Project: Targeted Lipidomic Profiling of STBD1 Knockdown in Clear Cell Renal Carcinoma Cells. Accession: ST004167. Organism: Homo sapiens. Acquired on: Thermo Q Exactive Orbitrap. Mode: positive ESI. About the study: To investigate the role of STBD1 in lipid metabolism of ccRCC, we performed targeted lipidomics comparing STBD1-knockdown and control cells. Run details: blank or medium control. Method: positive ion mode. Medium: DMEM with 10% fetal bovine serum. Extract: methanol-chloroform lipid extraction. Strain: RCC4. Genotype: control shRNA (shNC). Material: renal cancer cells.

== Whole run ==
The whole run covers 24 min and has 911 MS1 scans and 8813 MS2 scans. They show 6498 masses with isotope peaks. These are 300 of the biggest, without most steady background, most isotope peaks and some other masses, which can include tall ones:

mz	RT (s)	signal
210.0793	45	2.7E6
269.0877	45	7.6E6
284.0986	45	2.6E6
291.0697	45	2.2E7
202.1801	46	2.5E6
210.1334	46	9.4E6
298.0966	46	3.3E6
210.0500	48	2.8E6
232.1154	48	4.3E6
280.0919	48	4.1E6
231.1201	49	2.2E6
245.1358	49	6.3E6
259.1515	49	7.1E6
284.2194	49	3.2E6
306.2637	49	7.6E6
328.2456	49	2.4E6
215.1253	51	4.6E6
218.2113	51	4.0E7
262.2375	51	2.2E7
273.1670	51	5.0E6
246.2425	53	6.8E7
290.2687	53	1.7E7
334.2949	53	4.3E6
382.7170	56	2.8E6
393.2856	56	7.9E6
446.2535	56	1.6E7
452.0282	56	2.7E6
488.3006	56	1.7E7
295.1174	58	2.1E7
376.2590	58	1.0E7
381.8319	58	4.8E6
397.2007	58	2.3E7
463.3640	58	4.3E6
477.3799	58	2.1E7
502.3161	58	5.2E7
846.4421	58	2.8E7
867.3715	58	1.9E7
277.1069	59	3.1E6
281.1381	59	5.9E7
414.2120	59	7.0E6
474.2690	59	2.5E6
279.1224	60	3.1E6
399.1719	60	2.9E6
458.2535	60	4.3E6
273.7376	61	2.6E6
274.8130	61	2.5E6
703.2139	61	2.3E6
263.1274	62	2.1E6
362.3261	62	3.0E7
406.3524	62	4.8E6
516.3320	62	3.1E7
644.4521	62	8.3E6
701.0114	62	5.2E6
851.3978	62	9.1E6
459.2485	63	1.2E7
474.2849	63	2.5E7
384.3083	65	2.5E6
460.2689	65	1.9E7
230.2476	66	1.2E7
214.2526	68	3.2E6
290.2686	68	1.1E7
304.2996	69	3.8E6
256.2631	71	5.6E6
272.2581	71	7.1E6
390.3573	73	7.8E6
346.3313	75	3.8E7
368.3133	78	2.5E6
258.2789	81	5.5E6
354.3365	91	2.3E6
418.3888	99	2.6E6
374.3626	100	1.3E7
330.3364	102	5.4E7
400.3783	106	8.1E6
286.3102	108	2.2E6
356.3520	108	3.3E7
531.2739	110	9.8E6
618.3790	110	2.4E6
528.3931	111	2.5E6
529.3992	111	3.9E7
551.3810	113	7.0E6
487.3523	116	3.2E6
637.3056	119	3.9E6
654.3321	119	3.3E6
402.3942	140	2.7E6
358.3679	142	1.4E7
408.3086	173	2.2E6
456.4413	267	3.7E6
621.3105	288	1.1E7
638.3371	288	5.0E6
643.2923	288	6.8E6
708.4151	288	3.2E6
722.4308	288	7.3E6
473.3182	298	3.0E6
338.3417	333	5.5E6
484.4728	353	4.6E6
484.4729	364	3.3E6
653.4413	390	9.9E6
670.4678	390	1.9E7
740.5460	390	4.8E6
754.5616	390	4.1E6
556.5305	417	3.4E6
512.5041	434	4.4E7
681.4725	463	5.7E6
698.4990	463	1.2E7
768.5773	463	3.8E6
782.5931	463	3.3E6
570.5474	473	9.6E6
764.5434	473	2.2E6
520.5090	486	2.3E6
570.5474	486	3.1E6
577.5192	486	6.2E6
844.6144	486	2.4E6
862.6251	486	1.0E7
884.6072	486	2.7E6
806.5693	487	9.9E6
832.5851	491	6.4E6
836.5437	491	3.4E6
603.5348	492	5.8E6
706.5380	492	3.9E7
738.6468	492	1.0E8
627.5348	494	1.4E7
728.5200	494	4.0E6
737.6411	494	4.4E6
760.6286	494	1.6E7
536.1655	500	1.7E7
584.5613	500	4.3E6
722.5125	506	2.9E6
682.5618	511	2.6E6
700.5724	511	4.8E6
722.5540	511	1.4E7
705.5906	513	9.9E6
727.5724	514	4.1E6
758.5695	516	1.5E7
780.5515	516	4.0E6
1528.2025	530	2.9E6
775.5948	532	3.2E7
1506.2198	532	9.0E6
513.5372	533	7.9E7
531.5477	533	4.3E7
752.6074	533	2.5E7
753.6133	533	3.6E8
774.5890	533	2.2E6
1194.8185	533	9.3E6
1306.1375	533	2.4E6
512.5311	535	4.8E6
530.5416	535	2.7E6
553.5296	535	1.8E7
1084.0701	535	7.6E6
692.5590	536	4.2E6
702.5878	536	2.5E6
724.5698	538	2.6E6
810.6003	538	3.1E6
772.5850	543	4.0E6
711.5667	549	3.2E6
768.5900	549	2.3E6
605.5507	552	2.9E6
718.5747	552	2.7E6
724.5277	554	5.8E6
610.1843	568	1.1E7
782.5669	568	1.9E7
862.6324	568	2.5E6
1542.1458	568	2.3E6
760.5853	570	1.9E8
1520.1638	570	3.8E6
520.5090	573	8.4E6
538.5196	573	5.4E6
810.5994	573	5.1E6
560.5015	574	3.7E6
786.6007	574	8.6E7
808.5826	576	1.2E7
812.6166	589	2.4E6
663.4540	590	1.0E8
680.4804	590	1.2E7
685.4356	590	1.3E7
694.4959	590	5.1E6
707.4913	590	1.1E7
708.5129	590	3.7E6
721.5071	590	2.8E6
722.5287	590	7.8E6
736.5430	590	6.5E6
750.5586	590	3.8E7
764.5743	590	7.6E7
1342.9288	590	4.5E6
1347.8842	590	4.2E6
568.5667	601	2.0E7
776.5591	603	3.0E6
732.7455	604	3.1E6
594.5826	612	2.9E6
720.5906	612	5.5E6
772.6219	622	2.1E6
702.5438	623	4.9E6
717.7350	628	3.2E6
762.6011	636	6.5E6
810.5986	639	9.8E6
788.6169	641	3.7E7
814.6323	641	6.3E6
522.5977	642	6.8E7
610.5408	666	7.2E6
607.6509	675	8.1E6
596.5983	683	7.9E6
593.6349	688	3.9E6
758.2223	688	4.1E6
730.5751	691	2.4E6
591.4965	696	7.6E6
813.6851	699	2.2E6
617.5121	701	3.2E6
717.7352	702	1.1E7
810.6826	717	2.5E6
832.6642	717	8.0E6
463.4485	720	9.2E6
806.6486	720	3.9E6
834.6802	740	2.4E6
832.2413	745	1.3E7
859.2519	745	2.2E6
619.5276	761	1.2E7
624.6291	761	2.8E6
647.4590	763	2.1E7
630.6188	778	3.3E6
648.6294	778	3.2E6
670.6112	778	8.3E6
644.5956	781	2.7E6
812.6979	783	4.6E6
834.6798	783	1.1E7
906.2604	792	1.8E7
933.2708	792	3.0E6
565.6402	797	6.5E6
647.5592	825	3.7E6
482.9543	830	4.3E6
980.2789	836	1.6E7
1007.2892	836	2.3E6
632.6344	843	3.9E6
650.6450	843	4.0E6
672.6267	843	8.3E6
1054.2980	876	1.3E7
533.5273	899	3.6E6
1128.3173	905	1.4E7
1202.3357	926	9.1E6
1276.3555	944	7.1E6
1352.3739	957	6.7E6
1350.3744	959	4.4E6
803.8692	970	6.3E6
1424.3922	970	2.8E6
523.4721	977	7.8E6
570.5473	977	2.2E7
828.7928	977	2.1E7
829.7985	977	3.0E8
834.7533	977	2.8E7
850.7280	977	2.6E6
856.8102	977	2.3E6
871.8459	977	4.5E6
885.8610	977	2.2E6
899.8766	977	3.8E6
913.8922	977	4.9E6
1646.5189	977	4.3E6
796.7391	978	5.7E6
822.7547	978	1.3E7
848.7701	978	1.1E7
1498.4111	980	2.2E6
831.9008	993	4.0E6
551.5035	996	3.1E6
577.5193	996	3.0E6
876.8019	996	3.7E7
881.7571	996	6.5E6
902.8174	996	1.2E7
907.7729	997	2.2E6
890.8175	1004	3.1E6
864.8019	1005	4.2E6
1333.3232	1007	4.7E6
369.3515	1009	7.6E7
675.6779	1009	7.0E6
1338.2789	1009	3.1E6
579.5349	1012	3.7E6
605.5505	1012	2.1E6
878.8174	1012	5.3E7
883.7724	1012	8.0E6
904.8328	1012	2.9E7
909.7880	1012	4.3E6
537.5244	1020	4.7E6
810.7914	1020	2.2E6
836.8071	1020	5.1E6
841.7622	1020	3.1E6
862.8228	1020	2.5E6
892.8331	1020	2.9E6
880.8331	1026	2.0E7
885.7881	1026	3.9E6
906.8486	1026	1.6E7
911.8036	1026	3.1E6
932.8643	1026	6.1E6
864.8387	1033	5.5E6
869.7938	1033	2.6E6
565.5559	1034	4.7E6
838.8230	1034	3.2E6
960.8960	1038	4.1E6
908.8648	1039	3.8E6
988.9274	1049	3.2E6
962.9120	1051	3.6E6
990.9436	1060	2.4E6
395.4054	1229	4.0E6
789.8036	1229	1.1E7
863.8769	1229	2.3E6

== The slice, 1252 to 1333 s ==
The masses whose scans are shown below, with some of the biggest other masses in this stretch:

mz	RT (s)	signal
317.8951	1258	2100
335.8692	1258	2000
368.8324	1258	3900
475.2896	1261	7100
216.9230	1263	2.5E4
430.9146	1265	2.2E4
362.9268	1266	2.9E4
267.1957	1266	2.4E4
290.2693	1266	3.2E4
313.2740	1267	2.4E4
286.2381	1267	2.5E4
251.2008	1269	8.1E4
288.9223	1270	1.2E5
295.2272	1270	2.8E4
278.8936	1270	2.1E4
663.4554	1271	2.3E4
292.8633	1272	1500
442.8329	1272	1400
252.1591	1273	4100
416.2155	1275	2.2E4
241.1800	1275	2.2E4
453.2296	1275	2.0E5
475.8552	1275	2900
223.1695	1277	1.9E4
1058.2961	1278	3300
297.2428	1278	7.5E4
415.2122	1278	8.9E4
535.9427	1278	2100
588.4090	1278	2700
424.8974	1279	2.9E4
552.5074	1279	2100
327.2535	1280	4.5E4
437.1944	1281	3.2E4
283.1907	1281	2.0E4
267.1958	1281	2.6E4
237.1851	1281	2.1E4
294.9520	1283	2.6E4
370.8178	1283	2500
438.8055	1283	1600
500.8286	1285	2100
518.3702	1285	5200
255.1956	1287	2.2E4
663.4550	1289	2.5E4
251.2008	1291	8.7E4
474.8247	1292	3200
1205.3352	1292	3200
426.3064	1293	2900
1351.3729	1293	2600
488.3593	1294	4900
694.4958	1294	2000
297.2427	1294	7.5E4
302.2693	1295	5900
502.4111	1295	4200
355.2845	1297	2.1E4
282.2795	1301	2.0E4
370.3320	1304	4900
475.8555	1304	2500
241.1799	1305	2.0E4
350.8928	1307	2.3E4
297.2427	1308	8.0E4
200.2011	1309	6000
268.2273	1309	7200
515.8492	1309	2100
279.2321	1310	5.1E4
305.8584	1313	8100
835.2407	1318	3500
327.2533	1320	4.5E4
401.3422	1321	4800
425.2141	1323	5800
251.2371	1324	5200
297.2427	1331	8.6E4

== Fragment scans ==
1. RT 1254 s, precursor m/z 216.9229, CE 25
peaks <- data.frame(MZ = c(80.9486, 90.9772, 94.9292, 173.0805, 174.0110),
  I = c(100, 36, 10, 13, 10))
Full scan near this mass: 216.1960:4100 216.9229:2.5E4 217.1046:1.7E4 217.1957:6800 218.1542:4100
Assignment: Reads as inorganic or metal-containing ion. Confidence 0.65. The spectrum may be mixed.

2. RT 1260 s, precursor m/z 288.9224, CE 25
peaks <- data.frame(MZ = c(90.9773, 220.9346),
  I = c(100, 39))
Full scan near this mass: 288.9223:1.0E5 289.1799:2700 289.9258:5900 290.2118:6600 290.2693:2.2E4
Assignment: Reads as inorganic or metal-containing ion. A better scan would help confirm this. Confidence 0.78.

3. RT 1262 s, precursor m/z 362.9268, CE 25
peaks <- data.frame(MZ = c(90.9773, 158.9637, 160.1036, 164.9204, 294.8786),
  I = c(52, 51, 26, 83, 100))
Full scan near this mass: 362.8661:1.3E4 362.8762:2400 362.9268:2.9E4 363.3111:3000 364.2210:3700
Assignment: Reads as salt cluster ion. Confidence 0.80.

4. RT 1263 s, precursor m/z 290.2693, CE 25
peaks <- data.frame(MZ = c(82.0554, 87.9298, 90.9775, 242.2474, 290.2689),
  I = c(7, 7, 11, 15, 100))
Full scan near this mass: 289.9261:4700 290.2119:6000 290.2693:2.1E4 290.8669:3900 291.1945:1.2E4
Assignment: Best ion formula, uncertain: C16H36NO3+.

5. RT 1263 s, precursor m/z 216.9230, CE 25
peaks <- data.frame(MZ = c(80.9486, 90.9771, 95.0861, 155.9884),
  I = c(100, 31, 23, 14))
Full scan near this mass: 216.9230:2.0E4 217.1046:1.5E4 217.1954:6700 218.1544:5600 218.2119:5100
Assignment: Reads as inorganic or metal-containing ion. Confidence 0.65. The spectrum may be mixed.

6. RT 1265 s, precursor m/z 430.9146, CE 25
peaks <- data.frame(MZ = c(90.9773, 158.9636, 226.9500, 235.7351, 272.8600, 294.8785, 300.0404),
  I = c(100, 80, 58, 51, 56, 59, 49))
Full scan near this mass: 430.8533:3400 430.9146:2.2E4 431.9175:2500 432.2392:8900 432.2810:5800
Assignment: Reads as salt cluster ion. Confidence 0.65.

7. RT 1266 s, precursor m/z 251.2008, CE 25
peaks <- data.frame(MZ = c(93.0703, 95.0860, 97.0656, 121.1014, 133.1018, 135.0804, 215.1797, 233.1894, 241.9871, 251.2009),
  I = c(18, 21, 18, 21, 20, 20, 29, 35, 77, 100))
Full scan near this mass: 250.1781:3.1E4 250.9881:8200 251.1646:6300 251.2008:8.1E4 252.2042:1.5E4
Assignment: Composition C16H27O2+; not identified further. Confidence 0.91.
Peak assignments: m/z 251.2009 C16H27O2+ precursor | m/z 215.1797 C16H23+ loss of 2 H2O | m/z 135.0804 C9H11O+ | m/z 133.1018 C10H13+ | m/z 121.1014 C9H13+ | m/z 97.0656 C6H9O+ | m/z 95.0860 C7H11+ | m/z 93.0703 C7H9+

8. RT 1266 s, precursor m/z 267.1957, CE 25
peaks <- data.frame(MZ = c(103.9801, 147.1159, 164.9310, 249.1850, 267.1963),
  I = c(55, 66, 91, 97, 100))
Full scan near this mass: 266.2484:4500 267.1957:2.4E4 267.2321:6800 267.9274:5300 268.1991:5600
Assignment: Best ion formula, uncertain: C16H27O3+.

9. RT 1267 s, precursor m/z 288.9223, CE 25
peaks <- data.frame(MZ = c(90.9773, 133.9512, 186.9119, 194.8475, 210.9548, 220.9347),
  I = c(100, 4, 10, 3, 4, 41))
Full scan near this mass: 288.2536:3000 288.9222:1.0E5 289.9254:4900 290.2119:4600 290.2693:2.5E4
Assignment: Reads as inorganic or metal-containing ion. Confidence 0.80.

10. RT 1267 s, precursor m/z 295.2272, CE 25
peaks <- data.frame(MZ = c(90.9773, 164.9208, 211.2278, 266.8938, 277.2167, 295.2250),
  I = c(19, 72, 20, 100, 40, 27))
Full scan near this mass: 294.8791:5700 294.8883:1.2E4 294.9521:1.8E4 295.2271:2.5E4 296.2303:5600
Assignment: Best ion formula, uncertain: C18H31O3+. A better scan would help confirm this. Some main peaks are unassigned, so the spectrum may be mixed. The spectrum may be mixed.

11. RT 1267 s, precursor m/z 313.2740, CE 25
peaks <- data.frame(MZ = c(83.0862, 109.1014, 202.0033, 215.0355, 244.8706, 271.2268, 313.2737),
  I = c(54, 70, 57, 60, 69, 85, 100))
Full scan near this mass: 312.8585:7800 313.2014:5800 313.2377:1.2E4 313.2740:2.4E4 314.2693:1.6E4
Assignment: Best ion formula, uncertain: C19H37O3+. The spectrum may be mixed.

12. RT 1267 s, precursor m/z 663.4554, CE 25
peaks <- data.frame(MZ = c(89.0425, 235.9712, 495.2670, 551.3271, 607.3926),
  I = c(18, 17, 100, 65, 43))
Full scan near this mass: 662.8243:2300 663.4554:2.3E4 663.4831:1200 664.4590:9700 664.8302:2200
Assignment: [M+H]+ of C42H63O4P; best candidate, uncertain: Tris(2,4-di-tert-butylphenyl)phosphate, CC(C)(C)c1ccc(OP(=O)(Oc2ccc(C(C)(C)C)cc2C(C)(C)C)Oc2ccc(C(C)(C)C)cc2C(C)(C)C)c(C(C)(C)C)c1. Confidence 0.67.
Peak assignments: m/z 607.3926 C38H56O4P+ loss of C4H8 | m/z 495.2670 C30H40O4P+
Candidates for C42H63O4P [M+H]+, with the chance of each: 67% Tris(2,4-di-tert-butylphenyl)phosphate, CC(C)(C)c1ccc(OP(=O)(Oc2ccc(C(C)(C)C)cc2C(C)(C)C)Oc2ccc(C(C)(C)C)cc2C(C)(C)C)c(C(C)(C)C)c1 | 33% other

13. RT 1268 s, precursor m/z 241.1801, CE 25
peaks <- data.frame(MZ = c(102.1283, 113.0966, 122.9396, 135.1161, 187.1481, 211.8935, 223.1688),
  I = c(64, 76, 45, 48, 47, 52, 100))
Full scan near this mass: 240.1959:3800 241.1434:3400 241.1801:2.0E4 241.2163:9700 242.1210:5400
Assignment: Composition C14H25O3+; not identified further. A better scan would help confirm this.

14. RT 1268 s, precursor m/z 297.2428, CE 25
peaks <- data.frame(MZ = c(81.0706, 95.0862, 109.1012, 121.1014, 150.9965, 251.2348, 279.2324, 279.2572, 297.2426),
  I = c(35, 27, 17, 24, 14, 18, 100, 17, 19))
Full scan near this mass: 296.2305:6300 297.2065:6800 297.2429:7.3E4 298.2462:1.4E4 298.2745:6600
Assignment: Composition C18H33O3+; not identified further. Confidence 1.00.
Peak assignments: m/z 297.2426 C18H33O3+ precursor | m/z 279.2324 C18H31O2+ loss of H2O | m/z 121.1014 C9H13+ | m/z 109.1012 C8H13+ | m/z 95.0862 C7H11+ | m/z 81.0706 C6H9+

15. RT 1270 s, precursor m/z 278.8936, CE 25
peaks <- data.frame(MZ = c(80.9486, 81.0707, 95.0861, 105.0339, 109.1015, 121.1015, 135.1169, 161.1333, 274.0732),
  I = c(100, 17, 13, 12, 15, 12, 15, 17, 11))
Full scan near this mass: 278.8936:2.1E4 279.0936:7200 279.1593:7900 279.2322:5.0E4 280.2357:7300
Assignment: Not annotated. The spectrum may be mixed.

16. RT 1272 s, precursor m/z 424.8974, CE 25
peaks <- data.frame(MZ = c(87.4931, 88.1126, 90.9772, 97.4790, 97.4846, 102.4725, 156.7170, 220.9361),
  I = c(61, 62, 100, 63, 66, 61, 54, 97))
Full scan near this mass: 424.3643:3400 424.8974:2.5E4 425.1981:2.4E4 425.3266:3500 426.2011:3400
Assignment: Reads as inorganic or metal-containing ion. A better scan would help confirm this. Confidence 0.78. The spectrum may be mixed.

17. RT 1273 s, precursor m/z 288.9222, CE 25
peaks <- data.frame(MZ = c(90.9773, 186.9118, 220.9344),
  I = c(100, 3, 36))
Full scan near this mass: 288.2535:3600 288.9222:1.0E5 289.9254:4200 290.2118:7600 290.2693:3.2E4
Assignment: Reads as inorganic or metal-containing ion. Confidence 0.65.

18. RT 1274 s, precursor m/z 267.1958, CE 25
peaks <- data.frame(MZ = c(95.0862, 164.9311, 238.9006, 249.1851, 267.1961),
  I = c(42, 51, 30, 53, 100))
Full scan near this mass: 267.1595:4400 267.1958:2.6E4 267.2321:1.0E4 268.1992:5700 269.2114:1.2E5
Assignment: Best ion formula, uncertain: C16H27O3+.

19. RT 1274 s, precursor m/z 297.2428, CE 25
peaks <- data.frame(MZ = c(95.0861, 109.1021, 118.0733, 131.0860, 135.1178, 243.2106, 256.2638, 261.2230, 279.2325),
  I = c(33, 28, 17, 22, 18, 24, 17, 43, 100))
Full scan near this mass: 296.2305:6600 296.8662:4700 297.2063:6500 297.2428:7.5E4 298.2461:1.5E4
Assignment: Composition C18H33O3+; not identified further. Confidence 1.00.
Peak assignments: m/z 279.2325 C18H31O2+ loss of H2O | m/z 261.2230 C18H29O+ loss of 2 H2O | m/z 135.1178 C10H15+ | m/z 131.0860 C10H11+ | m/z 109.1021 C8H13+ | m/z 95.0861 C7H11+

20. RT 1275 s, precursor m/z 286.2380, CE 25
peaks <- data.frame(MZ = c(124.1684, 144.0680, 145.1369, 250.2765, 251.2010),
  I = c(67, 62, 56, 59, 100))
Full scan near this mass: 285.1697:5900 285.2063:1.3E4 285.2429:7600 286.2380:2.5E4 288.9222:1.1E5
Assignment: Best ion formula, uncertain: C16H32NO3+. Some main peaks are unassigned, so the spectrum may be mixed.

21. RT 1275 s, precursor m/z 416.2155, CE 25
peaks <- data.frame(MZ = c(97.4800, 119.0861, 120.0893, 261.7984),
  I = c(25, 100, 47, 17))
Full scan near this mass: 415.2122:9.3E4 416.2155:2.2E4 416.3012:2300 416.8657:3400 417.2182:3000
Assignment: Best ion formula, uncertain: C24H31O6+. What was isolated is the M+1 isotope of that ion. Confidence 0.84.

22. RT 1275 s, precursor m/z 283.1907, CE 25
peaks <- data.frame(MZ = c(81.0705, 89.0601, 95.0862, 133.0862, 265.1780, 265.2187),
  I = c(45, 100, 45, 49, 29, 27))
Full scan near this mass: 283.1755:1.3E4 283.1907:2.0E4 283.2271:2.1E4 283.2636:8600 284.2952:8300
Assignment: Best ion formula, uncertain: C16H27O4+. Confidence 0.71. The spectrum may be mixed.
Peak assignments: m/z 95.0862 C7H11+ | m/z 81.0705 C6H9+

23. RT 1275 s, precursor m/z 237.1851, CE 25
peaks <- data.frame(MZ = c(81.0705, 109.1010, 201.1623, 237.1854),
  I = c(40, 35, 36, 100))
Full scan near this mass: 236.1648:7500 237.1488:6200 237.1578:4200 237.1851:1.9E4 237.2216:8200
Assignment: Composition C15H25O2+; not identified further. Confidence 0.99.
Peak assignments: m/z 237.1854 C15H25O2+ precursor | m/z 109.1010 C8H13+ | m/z 81.0705 C6H9+

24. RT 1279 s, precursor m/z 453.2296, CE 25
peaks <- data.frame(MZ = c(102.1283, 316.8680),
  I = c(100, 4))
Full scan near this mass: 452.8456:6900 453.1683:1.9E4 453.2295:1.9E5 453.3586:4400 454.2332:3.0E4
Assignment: Small ions: 102.1283 C6H16N+.

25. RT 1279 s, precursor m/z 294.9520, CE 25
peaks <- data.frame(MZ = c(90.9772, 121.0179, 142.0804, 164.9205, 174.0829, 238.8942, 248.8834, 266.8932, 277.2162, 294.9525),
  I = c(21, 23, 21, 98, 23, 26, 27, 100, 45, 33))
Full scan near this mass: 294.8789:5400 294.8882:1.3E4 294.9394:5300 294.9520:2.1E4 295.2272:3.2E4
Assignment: Reads as inorganic or metal-containing ion. Confidence 0.80. The spectrum may be mixed.

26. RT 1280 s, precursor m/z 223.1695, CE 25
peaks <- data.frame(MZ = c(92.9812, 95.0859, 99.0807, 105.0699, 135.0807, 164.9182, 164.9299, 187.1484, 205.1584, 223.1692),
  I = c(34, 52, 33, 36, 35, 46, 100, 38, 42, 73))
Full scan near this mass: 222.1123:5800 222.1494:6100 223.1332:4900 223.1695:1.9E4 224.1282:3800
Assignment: Ion C14H23O2+, likely [M+H]+ of C14H22O2; structure open. The spectrum may be mixed.

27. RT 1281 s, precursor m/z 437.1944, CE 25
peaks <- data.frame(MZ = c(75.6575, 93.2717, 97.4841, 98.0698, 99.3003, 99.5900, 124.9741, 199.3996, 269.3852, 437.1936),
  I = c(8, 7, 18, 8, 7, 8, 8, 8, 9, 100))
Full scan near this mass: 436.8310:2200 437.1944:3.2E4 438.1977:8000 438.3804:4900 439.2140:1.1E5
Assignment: Best ion formula, uncertain: C24H30NaO6+. Another ion of the same compound would help confirm this.

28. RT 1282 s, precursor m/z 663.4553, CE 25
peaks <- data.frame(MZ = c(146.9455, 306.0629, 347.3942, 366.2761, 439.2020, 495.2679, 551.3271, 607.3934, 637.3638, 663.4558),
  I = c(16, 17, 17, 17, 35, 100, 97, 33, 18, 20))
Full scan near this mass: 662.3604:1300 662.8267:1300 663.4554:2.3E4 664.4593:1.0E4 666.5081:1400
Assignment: Composition C42H64O4P+; not identified further. A better scan would help confirm this.

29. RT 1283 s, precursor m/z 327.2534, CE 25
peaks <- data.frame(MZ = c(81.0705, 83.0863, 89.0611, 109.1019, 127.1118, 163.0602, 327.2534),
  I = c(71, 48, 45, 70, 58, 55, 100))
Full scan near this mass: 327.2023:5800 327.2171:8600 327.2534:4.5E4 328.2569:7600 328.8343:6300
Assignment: Composition C19H35O4+; not identified further. Confidence 1.00.
Peak assignments: m/z 327.2534 C19H35O4+ precursor | m/z 127.1118 C8H15O+ | m/z 109.1019 C8H13+ | m/z 83.0863 C6H11+ | m/z 81.0705 C6H9+

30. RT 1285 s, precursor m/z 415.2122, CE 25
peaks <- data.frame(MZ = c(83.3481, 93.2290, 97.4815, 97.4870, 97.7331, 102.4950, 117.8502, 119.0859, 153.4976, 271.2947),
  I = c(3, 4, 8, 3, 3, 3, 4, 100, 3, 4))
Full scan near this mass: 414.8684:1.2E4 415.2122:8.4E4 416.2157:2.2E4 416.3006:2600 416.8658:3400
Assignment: Best ion formula, uncertain: C24H31O6+. Confidence 0.59.
Peak assignments: m/z 119.0859 C9H11+
Candidates for C24H30O6 [M+H]+, with the chance of each: 26% Dimethyldibenzylidene sorbitol, Cc1ccc(C2OC3COC(c4ccc(C)c(C)c4)OC3C(C(O)CO)O2)cc1C | 4% CCc1ccc(C2OC3COC(c4ccc(CC)cc4)OC3C(C(O)CO)O2)cc1 | 70% other

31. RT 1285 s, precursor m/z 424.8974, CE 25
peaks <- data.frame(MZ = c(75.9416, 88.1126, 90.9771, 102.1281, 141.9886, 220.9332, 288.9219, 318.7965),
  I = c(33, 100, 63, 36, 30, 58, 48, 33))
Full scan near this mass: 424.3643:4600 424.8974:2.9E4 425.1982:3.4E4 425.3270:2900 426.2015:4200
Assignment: Reads as inorganic or metal-containing ion. Confidence 0.80. The spectrum may be mixed.

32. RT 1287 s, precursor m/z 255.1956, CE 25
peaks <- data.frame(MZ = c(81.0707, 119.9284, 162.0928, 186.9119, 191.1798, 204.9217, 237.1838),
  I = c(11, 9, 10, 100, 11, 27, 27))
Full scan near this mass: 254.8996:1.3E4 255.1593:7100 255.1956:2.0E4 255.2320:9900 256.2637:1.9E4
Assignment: Composition C15H27O3+; not identified further. Another ion of the same compound would help confirm this. Some main peaks are unassigned, so the spectrum may be mixed. The spectrum may be mixed.

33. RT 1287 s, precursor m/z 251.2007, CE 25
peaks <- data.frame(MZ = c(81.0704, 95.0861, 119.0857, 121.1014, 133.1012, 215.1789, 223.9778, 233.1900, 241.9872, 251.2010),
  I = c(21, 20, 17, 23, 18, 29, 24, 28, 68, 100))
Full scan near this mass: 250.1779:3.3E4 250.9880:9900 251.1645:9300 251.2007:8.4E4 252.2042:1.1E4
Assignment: Composition C16H27O2+; not identified further. Confidence 0.91.
Peak assignments: m/z 251.2010 C16H27O2+ precursor | m/z 133.1012 C10H13+ | m/z 121.1014 C9H13+ | m/z 119.0857 C9H11+ | m/z 95.0861 C7H11+ | m/z 81.0704 C6H9+

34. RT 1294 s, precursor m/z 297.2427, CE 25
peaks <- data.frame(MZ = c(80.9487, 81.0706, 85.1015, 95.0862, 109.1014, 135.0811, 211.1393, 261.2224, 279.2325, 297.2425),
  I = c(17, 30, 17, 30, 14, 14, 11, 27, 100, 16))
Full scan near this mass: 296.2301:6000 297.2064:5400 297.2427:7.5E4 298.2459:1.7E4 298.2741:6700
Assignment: Composition C18H33O3+; not identified further. Confidence 1.00.
Peak assignments: m/z 297.2425 C18H33O3+ precursor | m/z 279.2325 C18H31O2+ loss of H2O | m/z 261.2224 C18H29O+ loss of 2 H2O | m/z 135.0811 C9H11O+ | m/z 109.1014 C8H13+ | m/z 95.0862 C7H11+ | m/z 85.1015 C6H13+ | m/z 81.0706 C6H9+

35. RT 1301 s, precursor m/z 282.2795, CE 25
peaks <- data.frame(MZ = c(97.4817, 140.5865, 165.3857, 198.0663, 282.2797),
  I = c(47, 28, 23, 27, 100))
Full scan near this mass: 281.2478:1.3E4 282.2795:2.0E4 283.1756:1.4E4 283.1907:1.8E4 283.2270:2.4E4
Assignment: Best ion formula, uncertain: C18H36NO+. A better scan would help confirm this. Some main peaks are unassigned, so the spectrum may be mixed.

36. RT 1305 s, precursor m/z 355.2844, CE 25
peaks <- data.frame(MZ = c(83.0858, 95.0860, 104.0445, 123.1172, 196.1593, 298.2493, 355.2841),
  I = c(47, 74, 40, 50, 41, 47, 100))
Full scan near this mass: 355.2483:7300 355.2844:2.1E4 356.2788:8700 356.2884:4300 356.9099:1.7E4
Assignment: Composition C21H39O4+; not identified further. Confidence 0.96.
Peak assignments: m/z 355.2841 C21H39O4+ precursor | m/z 123.1172 C9H15+ | m/z 95.0860 C7H11+ | m/z 83.0858 C6H11+
Candidates for C21H38O4 [M+H]+, with the chance of each: 41% Rioprostil, CCCCC(C)(O)CC=CC1C(O)CC(=O)C1CCCCCCCO | 5% Methyl acetyl ricinoleate, CCCCCCC(CC=CCCCCCCCC(=O)OC)OC(C)=O | 3% CC(=CC(O)C(C)CCCC1(C)OCC(=CCO)CCC1O)C(C)C | 51% other

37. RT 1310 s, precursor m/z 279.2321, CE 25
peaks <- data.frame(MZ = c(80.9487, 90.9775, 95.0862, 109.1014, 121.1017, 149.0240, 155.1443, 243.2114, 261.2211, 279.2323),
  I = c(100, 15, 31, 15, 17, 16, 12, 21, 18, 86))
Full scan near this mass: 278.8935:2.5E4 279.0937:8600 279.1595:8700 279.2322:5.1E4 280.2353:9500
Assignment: Composition C18H31O2+; not identified further. A better scan would help confirm this. The spectrum may be mixed.

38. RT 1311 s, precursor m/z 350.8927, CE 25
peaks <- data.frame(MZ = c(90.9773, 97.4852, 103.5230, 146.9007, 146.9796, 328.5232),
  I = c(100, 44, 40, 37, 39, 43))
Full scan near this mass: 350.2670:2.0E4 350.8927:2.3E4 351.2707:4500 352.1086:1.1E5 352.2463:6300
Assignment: Reads as inorganic or metal-containing ion. A better scan would help confirm this. Confidence 0.78.

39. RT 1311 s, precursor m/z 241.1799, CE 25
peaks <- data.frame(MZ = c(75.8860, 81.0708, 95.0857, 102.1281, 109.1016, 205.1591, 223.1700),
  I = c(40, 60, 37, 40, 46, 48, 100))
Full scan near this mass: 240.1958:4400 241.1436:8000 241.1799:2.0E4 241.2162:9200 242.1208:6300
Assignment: Best ion formula, uncertain: C14H25O3+. Confidence 0.63. The spectrum may be mixed.
Peak assignments: m/z 223.1700 C14H23O2+ loss of H2O | m/z 205.1591 C14H21O+ loss of 2 H2O | m/z 109.1016 C8H13+ | m/z 95.0857 C7H11+ | m/z 81.0708 C6H9+

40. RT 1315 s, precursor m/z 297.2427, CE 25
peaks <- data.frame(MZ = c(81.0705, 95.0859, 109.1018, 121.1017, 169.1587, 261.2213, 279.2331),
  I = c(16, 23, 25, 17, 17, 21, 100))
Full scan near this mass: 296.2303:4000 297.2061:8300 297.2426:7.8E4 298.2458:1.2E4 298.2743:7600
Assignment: Composition C18H33O3+; not identified further. Confidence 1.00.
Peak assignments: m/z 279.2331 C18H31O2+ loss of H2O | m/z 169.1587 C11H21O+ | m/z 121.1017 C9H13+ | m/z 109.1018 C8H13+ | m/z 95.0859 C7H11+ | m/z 81.0705 C6H9+

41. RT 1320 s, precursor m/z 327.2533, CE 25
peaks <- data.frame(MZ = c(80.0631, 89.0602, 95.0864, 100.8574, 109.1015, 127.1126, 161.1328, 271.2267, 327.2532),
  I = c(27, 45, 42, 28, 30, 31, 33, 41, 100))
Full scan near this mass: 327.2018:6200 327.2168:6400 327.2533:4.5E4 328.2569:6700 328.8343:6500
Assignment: Composition C19H35O4+; not identified further. Confidence 1.00.
Peak assignments: m/z 327.2532 C19H35O4+ precursor | m/z 161.1328 C12H17+ | m/z 127.1126 C8H15O+ | m/z 109.1015 C8H13+ | m/z 95.0864 C7H11+

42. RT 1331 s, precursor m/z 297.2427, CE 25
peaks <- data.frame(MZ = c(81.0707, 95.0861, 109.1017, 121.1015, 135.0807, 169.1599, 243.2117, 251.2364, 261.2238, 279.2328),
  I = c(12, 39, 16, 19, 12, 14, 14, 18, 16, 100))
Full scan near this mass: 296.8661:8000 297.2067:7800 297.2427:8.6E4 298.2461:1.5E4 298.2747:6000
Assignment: Composition C18H33O3+; not identified further. Confidence 1.00.
Peak assignments: m/z 279.2328 C18H31O2+ loss of H2O | m/z 243.2117 C18H27+ loss of 3 H2O | m/z 169.1599 C11H21O+ | m/z 135.0807 C9H11O+ | m/z 121.1015 C9H13+ | m/z 109.1017 C8H13+ | m/z 95.0861 C7H11+ | m/z 81.0707 C6H9+

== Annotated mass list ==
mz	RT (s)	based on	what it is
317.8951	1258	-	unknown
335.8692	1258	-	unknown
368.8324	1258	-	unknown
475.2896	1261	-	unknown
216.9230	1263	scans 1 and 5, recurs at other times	probably an inorganic or metal-containing ion (perhaps background, or a peak's tail)
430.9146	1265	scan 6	probably a salt cluster ion
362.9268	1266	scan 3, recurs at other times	probably a salt cluster ion (perhaps background, or a peak's tail)
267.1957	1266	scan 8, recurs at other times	tentatively C16H27O3+ (perhaps background, or a peak's tail)
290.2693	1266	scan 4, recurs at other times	tentatively C16H36NO3+ (perhaps background, or a peak's tail)
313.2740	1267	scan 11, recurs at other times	tentatively C19H37O3+ (the spectrum may be mixed) (perhaps background, or a peak's tail)
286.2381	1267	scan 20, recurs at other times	tentatively C16H32NO3+ (the spectrum may be mixed) (perhaps background, or a peak's tail)
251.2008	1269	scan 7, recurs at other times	C16H27O2+ (perhaps background, or a peak's tail)
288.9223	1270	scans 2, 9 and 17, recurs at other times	probably an inorganic or metal-containing ion (perhaps background, or a peak's tail)
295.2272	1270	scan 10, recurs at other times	tentatively C18H31O3+ (the spectrum may be mixed) (perhaps background, or a peak's tail)
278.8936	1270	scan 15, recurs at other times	unknown (perhaps background, or a peak's tail)
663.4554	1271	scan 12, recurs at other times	tentatively Tris(2,4-di-tert-butylphenyl)phosphate, C42H63O4P [M+H]+, usually a lab contaminant (perhaps background, or a peak's tail)
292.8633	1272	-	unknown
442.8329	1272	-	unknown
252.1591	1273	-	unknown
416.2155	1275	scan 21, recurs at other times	perhaps an isotope peak of C24H31O6+ (perhaps background, or a peak's tail)
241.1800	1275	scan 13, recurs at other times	probably C14H25O3+ (perhaps background, or a peak's tail)
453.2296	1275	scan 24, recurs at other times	unknown (perhaps background, or a peak's tail)
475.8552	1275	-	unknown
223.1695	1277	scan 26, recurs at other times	probably C14H22O2 [M+H]+ (the spectrum may be mixed) (perhaps background, or a peak's tail)
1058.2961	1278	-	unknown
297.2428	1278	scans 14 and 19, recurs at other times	C18H33O3+ (perhaps background, or a peak's tail)
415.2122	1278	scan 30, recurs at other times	tentatively C24H31O6+ (perhaps background, or a peak's tail)
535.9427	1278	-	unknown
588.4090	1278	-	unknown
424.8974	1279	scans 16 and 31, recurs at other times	probably an inorganic or metal-containing ion (perhaps background, or a peak's tail)
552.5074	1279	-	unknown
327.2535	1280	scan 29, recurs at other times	C19H35O4+ (perhaps background, or a peak's tail)
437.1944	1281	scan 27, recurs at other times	tentatively C24H30NaO6+ (perhaps background, or a peak's tail)
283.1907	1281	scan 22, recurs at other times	tentatively C16H27O4+ (the spectrum may be mixed) (perhaps background, or a peak's tail)
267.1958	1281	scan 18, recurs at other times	tentatively C16H27O3+ (perhaps background, or a peak's tail)
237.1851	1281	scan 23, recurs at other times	C15H25O2+ (perhaps background, or a peak's tail)
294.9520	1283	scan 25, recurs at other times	probably an inorganic or metal-containing ion (perhaps background, or a peak's tail)
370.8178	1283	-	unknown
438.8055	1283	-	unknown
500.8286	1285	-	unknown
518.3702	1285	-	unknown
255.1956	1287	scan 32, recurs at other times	probably C15H27O3+ (the spectrum may be mixed) (perhaps background, or a peak's tail)
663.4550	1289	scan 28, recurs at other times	probably C42H64O4P+ (perhaps background, or a peak's tail)
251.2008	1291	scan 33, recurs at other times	C16H27O2+ (perhaps background, or a peak's tail)
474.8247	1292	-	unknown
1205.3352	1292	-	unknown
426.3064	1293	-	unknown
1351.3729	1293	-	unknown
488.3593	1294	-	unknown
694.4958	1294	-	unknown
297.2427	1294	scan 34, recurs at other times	C18H33O3+ (perhaps background, or a peak's tail)
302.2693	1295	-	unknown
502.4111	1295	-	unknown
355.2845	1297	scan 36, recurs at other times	C21H39O4+ (perhaps background, or a peak's tail)
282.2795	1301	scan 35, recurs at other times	tentatively C18H36NO+ (the spectrum may be mixed) (perhaps background, or a peak's tail)
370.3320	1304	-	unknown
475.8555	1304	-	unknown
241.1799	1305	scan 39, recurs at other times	tentatively C14H25O3+ (the spectrum may be mixed) (perhaps background, or a peak's tail)
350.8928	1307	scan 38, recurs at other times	probably an inorganic or metal-containing ion (perhaps background, or a peak's tail)
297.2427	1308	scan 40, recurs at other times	C18H33O3+ (perhaps background, or a peak's tail)
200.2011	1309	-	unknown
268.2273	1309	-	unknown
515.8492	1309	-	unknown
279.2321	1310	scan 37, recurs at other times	probably C18H31O2+ (the spectrum may be mixed) (perhaps background, or a peak's tail)
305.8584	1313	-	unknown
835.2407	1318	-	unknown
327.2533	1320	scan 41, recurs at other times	C19H35O4+ (perhaps background, or a peak's tail)
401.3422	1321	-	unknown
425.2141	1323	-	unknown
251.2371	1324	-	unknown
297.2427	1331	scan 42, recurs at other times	C18H33O3+ (perhaps background, or a peak's tail)